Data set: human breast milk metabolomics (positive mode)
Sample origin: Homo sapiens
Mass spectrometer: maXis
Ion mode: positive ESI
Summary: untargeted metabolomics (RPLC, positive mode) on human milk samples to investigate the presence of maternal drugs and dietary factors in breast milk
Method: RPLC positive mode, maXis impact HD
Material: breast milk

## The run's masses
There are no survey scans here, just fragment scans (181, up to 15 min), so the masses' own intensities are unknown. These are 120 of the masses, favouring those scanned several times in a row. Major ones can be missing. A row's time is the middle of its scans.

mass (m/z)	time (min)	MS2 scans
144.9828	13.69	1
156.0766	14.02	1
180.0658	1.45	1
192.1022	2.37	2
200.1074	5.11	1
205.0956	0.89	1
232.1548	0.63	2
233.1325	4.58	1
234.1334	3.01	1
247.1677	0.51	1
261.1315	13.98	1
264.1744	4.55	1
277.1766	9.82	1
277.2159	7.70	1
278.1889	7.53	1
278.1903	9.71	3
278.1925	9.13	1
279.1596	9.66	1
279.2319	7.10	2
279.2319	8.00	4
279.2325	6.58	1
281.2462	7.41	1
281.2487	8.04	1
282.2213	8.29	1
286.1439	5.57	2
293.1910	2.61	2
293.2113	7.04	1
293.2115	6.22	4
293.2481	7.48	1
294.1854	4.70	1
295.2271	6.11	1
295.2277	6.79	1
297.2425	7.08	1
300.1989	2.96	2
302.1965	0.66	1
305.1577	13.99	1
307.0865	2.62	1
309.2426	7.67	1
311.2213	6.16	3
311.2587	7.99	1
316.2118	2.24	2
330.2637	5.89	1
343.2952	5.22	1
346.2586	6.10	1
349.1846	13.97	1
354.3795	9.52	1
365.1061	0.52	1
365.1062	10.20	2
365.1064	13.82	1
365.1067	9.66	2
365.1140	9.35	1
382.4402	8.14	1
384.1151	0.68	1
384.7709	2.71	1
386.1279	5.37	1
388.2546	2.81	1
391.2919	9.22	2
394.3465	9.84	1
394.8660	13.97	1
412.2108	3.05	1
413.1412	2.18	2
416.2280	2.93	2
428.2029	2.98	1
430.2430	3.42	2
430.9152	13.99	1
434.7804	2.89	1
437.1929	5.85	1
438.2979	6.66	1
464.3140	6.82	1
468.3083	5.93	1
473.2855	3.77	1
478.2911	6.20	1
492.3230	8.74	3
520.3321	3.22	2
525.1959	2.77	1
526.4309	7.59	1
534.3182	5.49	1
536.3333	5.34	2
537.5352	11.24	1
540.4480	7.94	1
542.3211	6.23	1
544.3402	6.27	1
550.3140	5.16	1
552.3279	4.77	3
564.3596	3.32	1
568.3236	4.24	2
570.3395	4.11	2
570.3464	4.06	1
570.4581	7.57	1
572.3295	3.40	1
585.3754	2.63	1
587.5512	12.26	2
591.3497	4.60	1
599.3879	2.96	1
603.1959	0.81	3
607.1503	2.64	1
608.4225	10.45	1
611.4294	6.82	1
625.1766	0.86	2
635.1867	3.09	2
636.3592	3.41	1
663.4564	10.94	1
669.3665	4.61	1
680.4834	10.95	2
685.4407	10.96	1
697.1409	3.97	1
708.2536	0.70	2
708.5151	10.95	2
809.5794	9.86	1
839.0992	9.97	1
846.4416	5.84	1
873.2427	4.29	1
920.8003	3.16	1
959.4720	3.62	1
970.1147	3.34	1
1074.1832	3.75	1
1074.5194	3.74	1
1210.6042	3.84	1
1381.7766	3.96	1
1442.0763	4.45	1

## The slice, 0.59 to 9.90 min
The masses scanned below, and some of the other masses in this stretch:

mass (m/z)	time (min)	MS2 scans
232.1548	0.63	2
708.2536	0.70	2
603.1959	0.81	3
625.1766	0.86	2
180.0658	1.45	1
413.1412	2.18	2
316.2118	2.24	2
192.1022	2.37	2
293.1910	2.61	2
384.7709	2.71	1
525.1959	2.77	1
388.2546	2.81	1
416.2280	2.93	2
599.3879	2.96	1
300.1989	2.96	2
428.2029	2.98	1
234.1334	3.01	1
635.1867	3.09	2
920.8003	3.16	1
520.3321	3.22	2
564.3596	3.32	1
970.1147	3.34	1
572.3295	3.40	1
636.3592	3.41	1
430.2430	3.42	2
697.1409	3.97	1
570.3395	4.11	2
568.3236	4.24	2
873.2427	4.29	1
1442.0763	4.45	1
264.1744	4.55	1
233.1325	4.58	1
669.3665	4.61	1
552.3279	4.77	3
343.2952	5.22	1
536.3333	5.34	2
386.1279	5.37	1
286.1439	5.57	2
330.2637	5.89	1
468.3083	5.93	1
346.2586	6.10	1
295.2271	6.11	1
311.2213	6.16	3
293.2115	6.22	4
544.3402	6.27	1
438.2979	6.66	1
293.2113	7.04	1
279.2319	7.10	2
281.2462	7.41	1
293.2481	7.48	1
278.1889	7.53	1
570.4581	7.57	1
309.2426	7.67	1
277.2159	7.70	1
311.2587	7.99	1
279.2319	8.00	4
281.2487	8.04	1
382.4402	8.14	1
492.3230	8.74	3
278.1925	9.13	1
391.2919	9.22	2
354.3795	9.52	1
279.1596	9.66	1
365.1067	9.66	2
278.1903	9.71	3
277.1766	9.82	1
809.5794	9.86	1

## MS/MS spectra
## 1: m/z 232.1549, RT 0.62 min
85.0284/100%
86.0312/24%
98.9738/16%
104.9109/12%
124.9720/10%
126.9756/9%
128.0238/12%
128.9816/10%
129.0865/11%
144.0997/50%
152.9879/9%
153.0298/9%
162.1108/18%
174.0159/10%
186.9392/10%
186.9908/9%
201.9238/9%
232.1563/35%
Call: Composition C11H22NO4+; not identified further. Much of the strong signal is not assigned to this ion.

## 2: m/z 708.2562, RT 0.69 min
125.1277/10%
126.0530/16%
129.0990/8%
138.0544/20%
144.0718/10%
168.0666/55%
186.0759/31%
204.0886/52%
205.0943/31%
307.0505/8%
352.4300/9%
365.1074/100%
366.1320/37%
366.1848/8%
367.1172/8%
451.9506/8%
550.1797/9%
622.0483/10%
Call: C26H46NO21+; most likely C26H45NO21 as [M+H]+. No structure assigned. Class: Organooxygen compounds.
Chance of each structure for C26H45NO21 [M+H]+:
- CC(=O)NC1C(OC2C(CO)OC(OC3C(OC4C(O)OC(CO)C(O)C4O)OC(CO)C(O)C3O)C(O)C2O)OC(CO)C(O)C1O, p=0.05
- CC(=O)NC1C(O)OC(CO)C(OC2OC(CO)C(OC3OC(CO)C(OC4OC(CO)C(O)C(O)C4O)C(O)C3O)C(O)C2O)C1O, p=0.04
- beta-GalpNAc-(1->3)-Galp-(1->4)-Galp-(1->4)-Glcp, CC(=O)NC1C(OC2C(O)C(CO)OC(OC3C(CO)OC(OC4C(CO)OC(O)C(O)C4O)C(O)C3O)C2O)OC(CO)C(O)C1O, p=0.03
- other, p=0.88
Peak assignments:
- m/z 138.0544 C7H8NO2+
- m/z 168.0666 C8H10NO3+
- m/z 186.0759 C8H12NO4+
- m/z 204.0886 C8H14NO5+
- m/z 365.1074 C14H21O11+
- m/z 367.1172 C21H19O6+

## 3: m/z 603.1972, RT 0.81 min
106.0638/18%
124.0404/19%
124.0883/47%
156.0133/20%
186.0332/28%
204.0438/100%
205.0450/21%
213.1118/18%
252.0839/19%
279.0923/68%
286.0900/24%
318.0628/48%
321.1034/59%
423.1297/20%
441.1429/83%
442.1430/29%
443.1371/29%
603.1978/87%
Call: [M+H]+ of C24H34N4O12S; a weak lead is Cc1cc(C)nc(NS(=O)(=O)c2ccc(NC3OC(CO)C(OC4OC(CO)C(O)C(O)C4O)C(O)C3O)cc2)n1 or something close to it. Class: Benzene and substituted derivatives.
Peak assignments:
- m/z 106.0638 C7H8N+
- m/z 124.0404 C6H6NO2+
- m/z 124.0883 C6H10N3+
- m/z 603.1978 precursor

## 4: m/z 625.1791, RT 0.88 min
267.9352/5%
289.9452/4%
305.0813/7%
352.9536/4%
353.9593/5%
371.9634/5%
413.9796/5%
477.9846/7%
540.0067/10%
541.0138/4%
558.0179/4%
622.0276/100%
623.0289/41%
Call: Appears at about the same time as scan 3, and together they fit one molecule, C24H34N4O12S, as [M+H]+ there and [M+Na]+ here. Going by this scan only: Composition C28H33O16+; not identified further. Much of the strong signal is not assigned to this ion.

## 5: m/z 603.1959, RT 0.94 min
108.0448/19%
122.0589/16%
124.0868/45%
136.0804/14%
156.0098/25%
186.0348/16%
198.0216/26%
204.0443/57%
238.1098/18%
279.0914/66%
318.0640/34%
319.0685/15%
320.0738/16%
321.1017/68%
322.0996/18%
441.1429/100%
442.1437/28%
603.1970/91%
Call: [M+H]+ of C24H34N4O12S; a weak lead is Cc1cc(C)nc(NS(=O)(=O)c2ccc(NC3OC(CO)C(OC4OC(CO)C(O)C(O)C4O)C(O)C3O)cc2)n1 or something close to it. Class: Benzene and substituted derivatives.
Peak assignments:
- m/z 108.0448 C6H6NO+
- m/z 124.0868 C6H10N3+
- m/z 136.0804 C5H14NOS+
- m/z 198.0216 C8H8NO3S+
- m/z 279.0914 C12H15N4O2S+
- m/z 603.1970 precursor

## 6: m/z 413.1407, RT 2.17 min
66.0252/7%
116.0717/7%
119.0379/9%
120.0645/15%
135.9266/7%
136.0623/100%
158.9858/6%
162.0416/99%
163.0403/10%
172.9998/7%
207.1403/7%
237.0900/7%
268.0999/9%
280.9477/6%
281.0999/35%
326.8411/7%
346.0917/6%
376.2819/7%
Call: [M+H]+ of C15H20N6O8; best candidate, uncertain: N6-Threonylcarbamoyladenosine, CC(O)C(NC(=O)Nc1ncnc2c1ncn2C1OC(CO)C(O)C1O)C(=O)O. Class: Purine nucleosides.
Chance of each structure for C15H20N6O8 [M+H]+:
- N6-Threonylcarbamoyladenosine, CC(O)C(NC(=O)Nc1ncnc2c1ncn2C1OC(CO)C(O)C1O)C(=O)O, p=0.51
- CC(O)C(NC(=O)Nc1ncnc2c1ncn2C1(CO)OCC(O)C1O)C(=O)O, p=0.07
- CC(O)C(NC(=O)Nc1ncnc2c1ncn2C1(O)COC(CO)C1O)C(=O)O, p=0.05
- other, p=0.37
Peak assignments:
- m/z 116.0717 C5H10NO2+
- m/z 163.0403 C9H7O3+
- m/z 281.0999 C10H13N6O4+

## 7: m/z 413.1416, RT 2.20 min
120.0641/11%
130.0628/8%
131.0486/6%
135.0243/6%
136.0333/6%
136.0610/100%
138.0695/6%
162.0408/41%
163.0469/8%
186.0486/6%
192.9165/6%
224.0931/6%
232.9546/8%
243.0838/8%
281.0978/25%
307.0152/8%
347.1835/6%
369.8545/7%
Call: [M+H]+ of C15H20N6O8, probably N6-Threonylcarbamoyladenosine, CC(O)C(NC(=O)Nc1ncnc2c1ncn2C1OC(CO)C(O)C1O)C(=O)O. Class: Purine nucleosides.
Chance of each structure for C15H20N6O8 [M+H]+:
- N6-Threonylcarbamoyladenosine, CC(O)C(NC(=O)Nc1ncnc2c1ncn2C1OC(CO)C(O)C1O)C(=O)O, p=0.79
- other, p=0.21
Peak assignments:
- m/z 131.0486 C9H7O+

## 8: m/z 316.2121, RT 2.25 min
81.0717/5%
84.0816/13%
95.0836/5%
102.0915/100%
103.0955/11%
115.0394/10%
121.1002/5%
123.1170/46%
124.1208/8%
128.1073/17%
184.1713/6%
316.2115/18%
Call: C16H30NO5+; most likely C16H29NO5 as [M+H]+. No structure assigned. Class: Fatty Acyls.
Chance of each structure for C16H29NO5 [M+H]+:
- COC(=O)CCC(=O)OCCN1C(C)(C)CC(O)CC1(C)C, p=0.11
- CC1(C)CC(OC(=O)CCCC(=O)O)CC(C)(C)N1CCO (in silico), p=0.03
- COC(=O)CCC(=O)OC1CC(C)(C)N(CCO)C(C)(C)C1 (in silico), p=0.03
- other, p=0.83
Peak assignments:
- m/z 81.0717 C6H9+
- m/z 84.0816 C5H10N+
- m/z 102.0915 C5H12NO+
- m/z 115.0394 C5H7O3+
- m/z 121.1002 C9H13+
- m/z 123.1170 C9H15+
- m/z 128.1073 C7H14NO+
- m/z 184.1713 C11H22NO+
- m/z 316.2115 precursor

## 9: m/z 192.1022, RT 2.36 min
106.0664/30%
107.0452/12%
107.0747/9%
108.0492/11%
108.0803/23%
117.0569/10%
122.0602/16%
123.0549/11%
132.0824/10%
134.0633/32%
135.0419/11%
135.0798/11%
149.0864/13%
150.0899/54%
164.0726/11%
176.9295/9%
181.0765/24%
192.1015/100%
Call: Composition C11H14NO2+; not identified further. A better scan would help confirm this.

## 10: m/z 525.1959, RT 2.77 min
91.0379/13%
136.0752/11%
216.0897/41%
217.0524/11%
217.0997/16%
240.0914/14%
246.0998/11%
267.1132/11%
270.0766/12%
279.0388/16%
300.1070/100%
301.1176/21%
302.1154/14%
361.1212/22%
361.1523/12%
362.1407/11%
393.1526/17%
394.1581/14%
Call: [M+H]+ of C21H28N6O10; best candidate, uncertain: COC(=O)NC(C(=O)OC)C(O)Cc1c(C)nc2n(C)c3c(ncn3C3OC(CO)C(O)C3O)c(=O)n12. A better scan would help confirm this.
Chance of each structure for C21H28N6O10 [M+H]+:
- COC(=O)NC(C(=O)OC)C(O)Cc1c(C)nc2n(C)c3c(ncn3C3OC(CO)C(O)C3O)c(=O)n12, p=0.52
- other, p=0.48
Peak assignments:
- m/z 136.0752 C8H10NO+
- m/z 267.1132 C16H15N2O2+
- m/z 361.1212 C14H21N2O9+
- m/z 393.1526 C16H21N6O6+

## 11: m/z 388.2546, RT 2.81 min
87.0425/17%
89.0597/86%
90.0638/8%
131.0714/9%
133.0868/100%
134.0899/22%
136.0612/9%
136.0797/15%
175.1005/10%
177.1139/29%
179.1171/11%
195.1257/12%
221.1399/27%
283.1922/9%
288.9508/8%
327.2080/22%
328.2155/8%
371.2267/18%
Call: [M+NH4]+ of C16H34O9, probably Octaethylene glycol, OCCOCCOCCOCCOCCOCCOCCOCCO.
Chance of each structure for C16H34O9 [M+NH4]+:
- Octaethylene glycol, OCCOCCOCCOCCOCCOCCOCCOCCO, p=0.85
- other, p=0.15
Peak assignments:
- m/z 89.0597 C4H9O2+
- m/z 131.0714 C6H11O3+
- m/z 133.0868 C6H13O3+
- m/z 177.1139 C8H17O4+
- m/z 371.2267 C16H35O9+ (loss of NH3)

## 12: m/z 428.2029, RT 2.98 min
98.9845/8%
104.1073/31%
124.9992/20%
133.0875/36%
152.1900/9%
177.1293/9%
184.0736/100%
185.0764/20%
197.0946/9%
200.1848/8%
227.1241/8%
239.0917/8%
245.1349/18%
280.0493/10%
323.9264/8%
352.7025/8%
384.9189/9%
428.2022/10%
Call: Tentatively the lipid LPC 9:1;O2 (C17H34NO9P, [M+H]+). A better scan would help confirm this.
Peak assignments:
- m/z 98.9845 H4O4P+
- m/z 104.1073 C5H14NO+
- m/z 124.9992 C2H6O4P+
- m/z 133.0875 C6H13O3+
- m/z 177.1293 C12H17O+
- m/z 184.0736 C5H15NO4P+
- m/z 428.2022 precursor

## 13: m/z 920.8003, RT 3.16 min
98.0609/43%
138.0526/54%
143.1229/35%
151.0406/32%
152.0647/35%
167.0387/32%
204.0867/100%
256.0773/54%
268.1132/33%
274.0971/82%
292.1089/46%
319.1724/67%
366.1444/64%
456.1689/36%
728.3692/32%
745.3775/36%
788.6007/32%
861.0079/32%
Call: Formula: undetermined. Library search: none.

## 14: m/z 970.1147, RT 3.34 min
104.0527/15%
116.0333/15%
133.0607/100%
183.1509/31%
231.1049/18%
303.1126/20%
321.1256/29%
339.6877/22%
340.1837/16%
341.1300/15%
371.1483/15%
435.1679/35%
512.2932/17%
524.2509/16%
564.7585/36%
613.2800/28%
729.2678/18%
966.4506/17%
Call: By mass alone: 116.0333 C4H6NO3+. Formula: undetermined. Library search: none.

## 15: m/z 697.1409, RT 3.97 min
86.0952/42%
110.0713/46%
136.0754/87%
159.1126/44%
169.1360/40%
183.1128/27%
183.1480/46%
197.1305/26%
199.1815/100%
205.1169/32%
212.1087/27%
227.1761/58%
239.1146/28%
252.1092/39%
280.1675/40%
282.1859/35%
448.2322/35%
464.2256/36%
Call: By mass alone: 86.0952 C5H12N+. Formula: undetermined. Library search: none.

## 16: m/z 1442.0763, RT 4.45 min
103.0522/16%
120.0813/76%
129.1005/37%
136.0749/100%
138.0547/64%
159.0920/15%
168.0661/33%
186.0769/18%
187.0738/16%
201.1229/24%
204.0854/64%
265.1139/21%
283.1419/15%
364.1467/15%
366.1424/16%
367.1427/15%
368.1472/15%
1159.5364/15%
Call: By mass alone: 120.0813 C8H10N+. Formula: undetermined. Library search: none.

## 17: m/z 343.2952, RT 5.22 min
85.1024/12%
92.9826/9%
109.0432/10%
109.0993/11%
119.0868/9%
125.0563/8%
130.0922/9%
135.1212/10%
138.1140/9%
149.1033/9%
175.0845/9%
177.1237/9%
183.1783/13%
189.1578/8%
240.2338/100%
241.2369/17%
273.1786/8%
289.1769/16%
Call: Ion formula probably C19H39N2O3+.
Peak assignments:
- m/z 85.1024 C6H13+
- m/z 119.0868 C9H11+
- m/z 177.1237 C7H17N2O3+
- m/z 240.2338 C15H30NO+

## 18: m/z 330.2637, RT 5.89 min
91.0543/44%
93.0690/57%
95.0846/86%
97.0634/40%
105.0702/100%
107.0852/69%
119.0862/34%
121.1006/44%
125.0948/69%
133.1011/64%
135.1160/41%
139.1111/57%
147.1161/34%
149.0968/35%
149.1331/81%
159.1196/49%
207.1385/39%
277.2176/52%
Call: Ion formula probably C18H36NO4+.
Peak assignments:
- m/z 91.0543 C7H7+
- m/z 93.0690 C7H9+
- m/z 95.0846 C7H11+
- m/z 97.0634 C6H9O+
- m/z 105.0702 C8H9+
- m/z 107.0852 C8H11+
- m/z 119.0862 C9H11+
- m/z 121.1006 C9H13+
- m/z 125.0948 C8H13O+
- m/z 133.1011 C10H13+
- m/z 135.1160 C10H15+
- m/z 139.1111 C9H15O+
- m/z 147.1161 C11H15+
- m/z 149.0968 C10H13O+
- m/z 149.1331 C11H17+
- m/z 277.2176 C18H29O2+ (loss of 2 H2O + NH3)

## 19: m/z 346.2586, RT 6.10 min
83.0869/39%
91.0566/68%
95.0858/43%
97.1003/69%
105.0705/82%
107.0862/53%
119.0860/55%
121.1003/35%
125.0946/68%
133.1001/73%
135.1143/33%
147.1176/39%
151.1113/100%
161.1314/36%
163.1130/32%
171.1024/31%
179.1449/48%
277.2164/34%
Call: Ion formula probably C18H36NO5+. A better scan would help confirm this.
Peak assignments:
- m/z 83.0869 C6H11+
- m/z 95.0858 C7H11+
- m/z 97.1003 C7H13+
- m/z 105.0705 C8H9+
- m/z 107.0862 C8H11+
- m/z 119.0860 C9H11+
- m/z 121.1003 C9H13+
- m/z 133.1001 C10H13+
- m/z 147.1176 C11H15+
- m/z 151.1113 C10H15O+
- m/z 161.1314 C12H17+
- m/z 163.1130 C11H15O+
- m/z 171.1024 C9H15O3+
- m/z 179.1449 C12H19O+

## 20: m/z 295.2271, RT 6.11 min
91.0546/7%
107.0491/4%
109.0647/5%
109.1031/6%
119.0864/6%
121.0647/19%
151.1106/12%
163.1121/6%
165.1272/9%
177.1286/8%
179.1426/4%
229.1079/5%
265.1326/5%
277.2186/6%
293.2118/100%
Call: Composition C18H31O3+; not identified further.

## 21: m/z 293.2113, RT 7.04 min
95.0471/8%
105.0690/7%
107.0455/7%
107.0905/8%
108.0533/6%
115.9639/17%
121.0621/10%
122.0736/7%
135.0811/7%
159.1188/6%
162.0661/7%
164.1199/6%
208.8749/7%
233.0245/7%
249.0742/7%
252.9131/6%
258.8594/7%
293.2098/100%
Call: Ion formula probably C18H29O3+. A better scan would help confirm this.

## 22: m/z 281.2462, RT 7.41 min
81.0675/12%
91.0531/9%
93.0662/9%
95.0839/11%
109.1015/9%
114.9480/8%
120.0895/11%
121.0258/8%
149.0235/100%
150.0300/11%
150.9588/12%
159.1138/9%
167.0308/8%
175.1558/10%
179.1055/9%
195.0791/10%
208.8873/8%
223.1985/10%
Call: Ion formula probably C18H33O2+. A better scan would help confirm this. Much of the strong signal is not assigned to this ion.

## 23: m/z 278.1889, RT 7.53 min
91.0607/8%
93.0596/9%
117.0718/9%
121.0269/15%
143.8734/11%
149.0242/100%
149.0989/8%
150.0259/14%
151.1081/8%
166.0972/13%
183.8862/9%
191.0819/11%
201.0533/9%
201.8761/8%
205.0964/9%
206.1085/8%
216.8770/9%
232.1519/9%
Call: Ion formula probably C20H24N+. A better scan would help confirm this. Much of the strong signal is not assigned to this ion.

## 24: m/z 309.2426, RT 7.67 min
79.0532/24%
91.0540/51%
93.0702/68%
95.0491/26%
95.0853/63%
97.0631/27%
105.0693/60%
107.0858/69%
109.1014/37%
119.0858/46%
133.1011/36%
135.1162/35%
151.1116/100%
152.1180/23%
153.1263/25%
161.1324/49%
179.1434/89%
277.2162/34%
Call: Tentatively the lipid FA 18:3;O methyl ester (C19H32O3, [M+H]+).
Peak assignments:
- m/z 79.0532 C6H7+
- m/z 91.0540 C7H7+
- m/z 93.0702 C7H9+
- m/z 95.0491 C6H7O+
- m/z 95.0853 C7H11+
- m/z 105.0693 C8H9+
- m/z 107.0858 C8H11+
- m/z 109.1014 C8H13+
- m/z 119.0858 C9H11+
- m/z 133.1011 C10H13+
- m/z 135.1162 C10H15+
- m/z 151.1116 C10H15O+
- m/z 153.1263 C10H17O+
- m/z 161.1324 C12H17+
- m/z 179.1434 C12H19O+
- m/z 277.2162 C18H29O2+ (loss of CH4O)

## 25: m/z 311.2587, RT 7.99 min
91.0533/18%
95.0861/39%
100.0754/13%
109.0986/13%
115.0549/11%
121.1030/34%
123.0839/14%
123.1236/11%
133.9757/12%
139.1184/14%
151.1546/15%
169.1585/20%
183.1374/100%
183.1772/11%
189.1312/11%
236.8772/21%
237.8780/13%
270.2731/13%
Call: Ion formula probably C19H35O3+.
Chance of each structure for C19H34O3 [M+H]+:
- S-Methoprene, COC(C)(C)CCCC(C)CC=CC(C)=CC(=O)OC(C)C, p=0.26
- C=CC(C)CCC1CCCC2(CCC(C)C(CCCO)O2)O1, p=0.04
- other, p=0.70
Peak assignments:
- m/z 91.0533 C7H7+
- m/z 95.0861 C7H11+
- m/z 115.0549 C9H7+
- m/z 121.1030 C9H13+
- m/z 169.1585 C11H21O+
- m/z 183.1374 C11H19O2+

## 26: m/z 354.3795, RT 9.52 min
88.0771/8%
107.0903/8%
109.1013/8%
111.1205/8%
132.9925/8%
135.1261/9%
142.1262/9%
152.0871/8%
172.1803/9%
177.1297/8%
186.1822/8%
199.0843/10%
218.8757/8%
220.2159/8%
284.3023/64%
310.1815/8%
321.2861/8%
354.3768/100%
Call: By mass alone: 88.0771 C4H10NO+. Formula: undetermined. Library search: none.

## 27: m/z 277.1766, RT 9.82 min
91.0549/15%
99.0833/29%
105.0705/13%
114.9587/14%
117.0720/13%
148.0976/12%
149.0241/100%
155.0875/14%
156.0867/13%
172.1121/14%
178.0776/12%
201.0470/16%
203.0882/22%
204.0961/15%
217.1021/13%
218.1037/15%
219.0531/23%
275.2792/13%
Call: Mass differences fit C3H9N to 218.1037. By mass alone: 105.0705 C8H9+, 91.0549 C7H7+. Formula: undetermined. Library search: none.

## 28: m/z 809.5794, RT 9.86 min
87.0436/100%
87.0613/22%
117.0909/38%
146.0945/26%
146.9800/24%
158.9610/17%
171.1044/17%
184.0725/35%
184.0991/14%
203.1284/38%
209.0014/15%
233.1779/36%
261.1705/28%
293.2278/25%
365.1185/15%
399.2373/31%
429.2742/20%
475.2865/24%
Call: By mass alone: 87.0436 C4H7O2+. Formula: undetermined. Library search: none.

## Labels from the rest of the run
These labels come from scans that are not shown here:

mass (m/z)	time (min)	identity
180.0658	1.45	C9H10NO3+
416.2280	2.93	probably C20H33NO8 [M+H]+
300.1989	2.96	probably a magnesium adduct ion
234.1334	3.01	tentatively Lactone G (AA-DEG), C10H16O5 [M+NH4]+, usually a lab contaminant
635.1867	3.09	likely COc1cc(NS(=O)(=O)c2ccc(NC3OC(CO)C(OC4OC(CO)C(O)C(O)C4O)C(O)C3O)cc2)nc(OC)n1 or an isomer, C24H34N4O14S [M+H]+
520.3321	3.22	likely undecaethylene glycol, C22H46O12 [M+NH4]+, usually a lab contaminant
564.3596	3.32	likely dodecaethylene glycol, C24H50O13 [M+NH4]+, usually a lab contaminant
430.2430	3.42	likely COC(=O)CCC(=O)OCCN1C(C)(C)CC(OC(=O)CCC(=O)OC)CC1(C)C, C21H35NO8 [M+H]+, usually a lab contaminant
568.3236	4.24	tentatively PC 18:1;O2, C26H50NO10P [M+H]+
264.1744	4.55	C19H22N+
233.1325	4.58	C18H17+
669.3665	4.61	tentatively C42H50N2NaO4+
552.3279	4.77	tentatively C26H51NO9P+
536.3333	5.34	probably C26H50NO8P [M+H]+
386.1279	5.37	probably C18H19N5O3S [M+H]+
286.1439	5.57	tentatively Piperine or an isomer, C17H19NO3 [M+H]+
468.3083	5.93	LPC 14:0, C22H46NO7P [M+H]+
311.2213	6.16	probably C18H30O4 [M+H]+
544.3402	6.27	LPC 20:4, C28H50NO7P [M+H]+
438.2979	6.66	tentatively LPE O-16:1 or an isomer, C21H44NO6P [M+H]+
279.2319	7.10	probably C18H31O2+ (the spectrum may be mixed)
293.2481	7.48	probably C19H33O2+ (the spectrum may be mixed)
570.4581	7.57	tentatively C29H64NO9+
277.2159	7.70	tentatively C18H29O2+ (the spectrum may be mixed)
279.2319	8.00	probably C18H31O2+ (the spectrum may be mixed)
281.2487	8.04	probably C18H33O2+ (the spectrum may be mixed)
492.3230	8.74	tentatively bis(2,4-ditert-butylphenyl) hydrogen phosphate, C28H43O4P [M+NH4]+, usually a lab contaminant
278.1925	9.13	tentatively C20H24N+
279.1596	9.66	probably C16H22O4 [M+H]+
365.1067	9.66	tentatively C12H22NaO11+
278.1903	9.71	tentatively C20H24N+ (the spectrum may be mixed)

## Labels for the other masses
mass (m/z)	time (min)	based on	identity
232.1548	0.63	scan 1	probably C11H22NO4+ (the spectrum may be mixed)
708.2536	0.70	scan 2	probably C26H45NO21 [M+H]+
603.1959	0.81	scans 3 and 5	tentatively Cc1cc(C)nc(NS(=O)(=O)c2ccc(NC3OC(CO)C(OC4OC(CO)C(O)C(O)C4O)C(O)C3O)cc2)n1 or an isomer, C24H34N4O12S [M+H]+
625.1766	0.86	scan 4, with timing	probably C28H33O16+ (the spectrum may be mixed), though it may just be [M+Na]+ of the molecule that gives 603.1959 (C24H34N4O12S)
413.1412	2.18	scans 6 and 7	likely N6-Threonylcarbamoyladenosine, C15H20N6O8 [M+H]+
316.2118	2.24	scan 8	probably C16H29NO5 [M+H]+
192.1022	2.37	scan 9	probably C11H14NO2+
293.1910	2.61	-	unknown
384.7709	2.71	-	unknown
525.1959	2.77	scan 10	tentatively COC(=O)NC(C(=O)OC)C(O)Cc1c(C)nc2n(C)c3c(ncn3C3OC(CO)C(O)C3O)c(=O)n12, C21H28N6O10 [M+H]+
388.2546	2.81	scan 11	likely Octaethylene glycol, C16H34O9 [M+NH4]+, usually a lab contaminant
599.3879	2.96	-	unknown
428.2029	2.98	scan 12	tentatively LPC 9:1;O2, C17H34NO9P [M+H]+
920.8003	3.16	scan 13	unknown
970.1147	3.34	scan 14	unknown
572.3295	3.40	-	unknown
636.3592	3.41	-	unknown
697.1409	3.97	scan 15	unknown
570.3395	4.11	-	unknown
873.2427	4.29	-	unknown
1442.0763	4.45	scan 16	unknown
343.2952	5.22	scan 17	tentatively C19H39N2O3+
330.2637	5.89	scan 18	tentatively C18H36NO4+
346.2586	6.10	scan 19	tentatively C18H36NO5+
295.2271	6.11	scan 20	probably C18H31O3+
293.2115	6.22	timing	probably [M+H-H2O]+ of the molecule that gives 311.2213 (C18H30O4)
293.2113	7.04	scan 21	tentatively C18H29O3+
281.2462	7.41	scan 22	tentatively C18H33O2+ (the spectrum may be mixed)
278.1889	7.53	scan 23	tentatively C20H24N+ (the spectrum may be mixed)
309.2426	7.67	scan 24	tentatively FA 18:3;O methyl ester, C19H32O3 [M+H]+
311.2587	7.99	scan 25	tentatively C19H35O3+
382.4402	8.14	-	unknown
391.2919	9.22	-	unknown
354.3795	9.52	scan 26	unknown
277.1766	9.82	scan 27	unknown
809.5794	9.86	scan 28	unknown

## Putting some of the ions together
- At 6.16 min, 2 masses probably come from one molecule, C18H30O4: 311.2213 [M+H]+ and 293.2115 [M+H-H2O]+.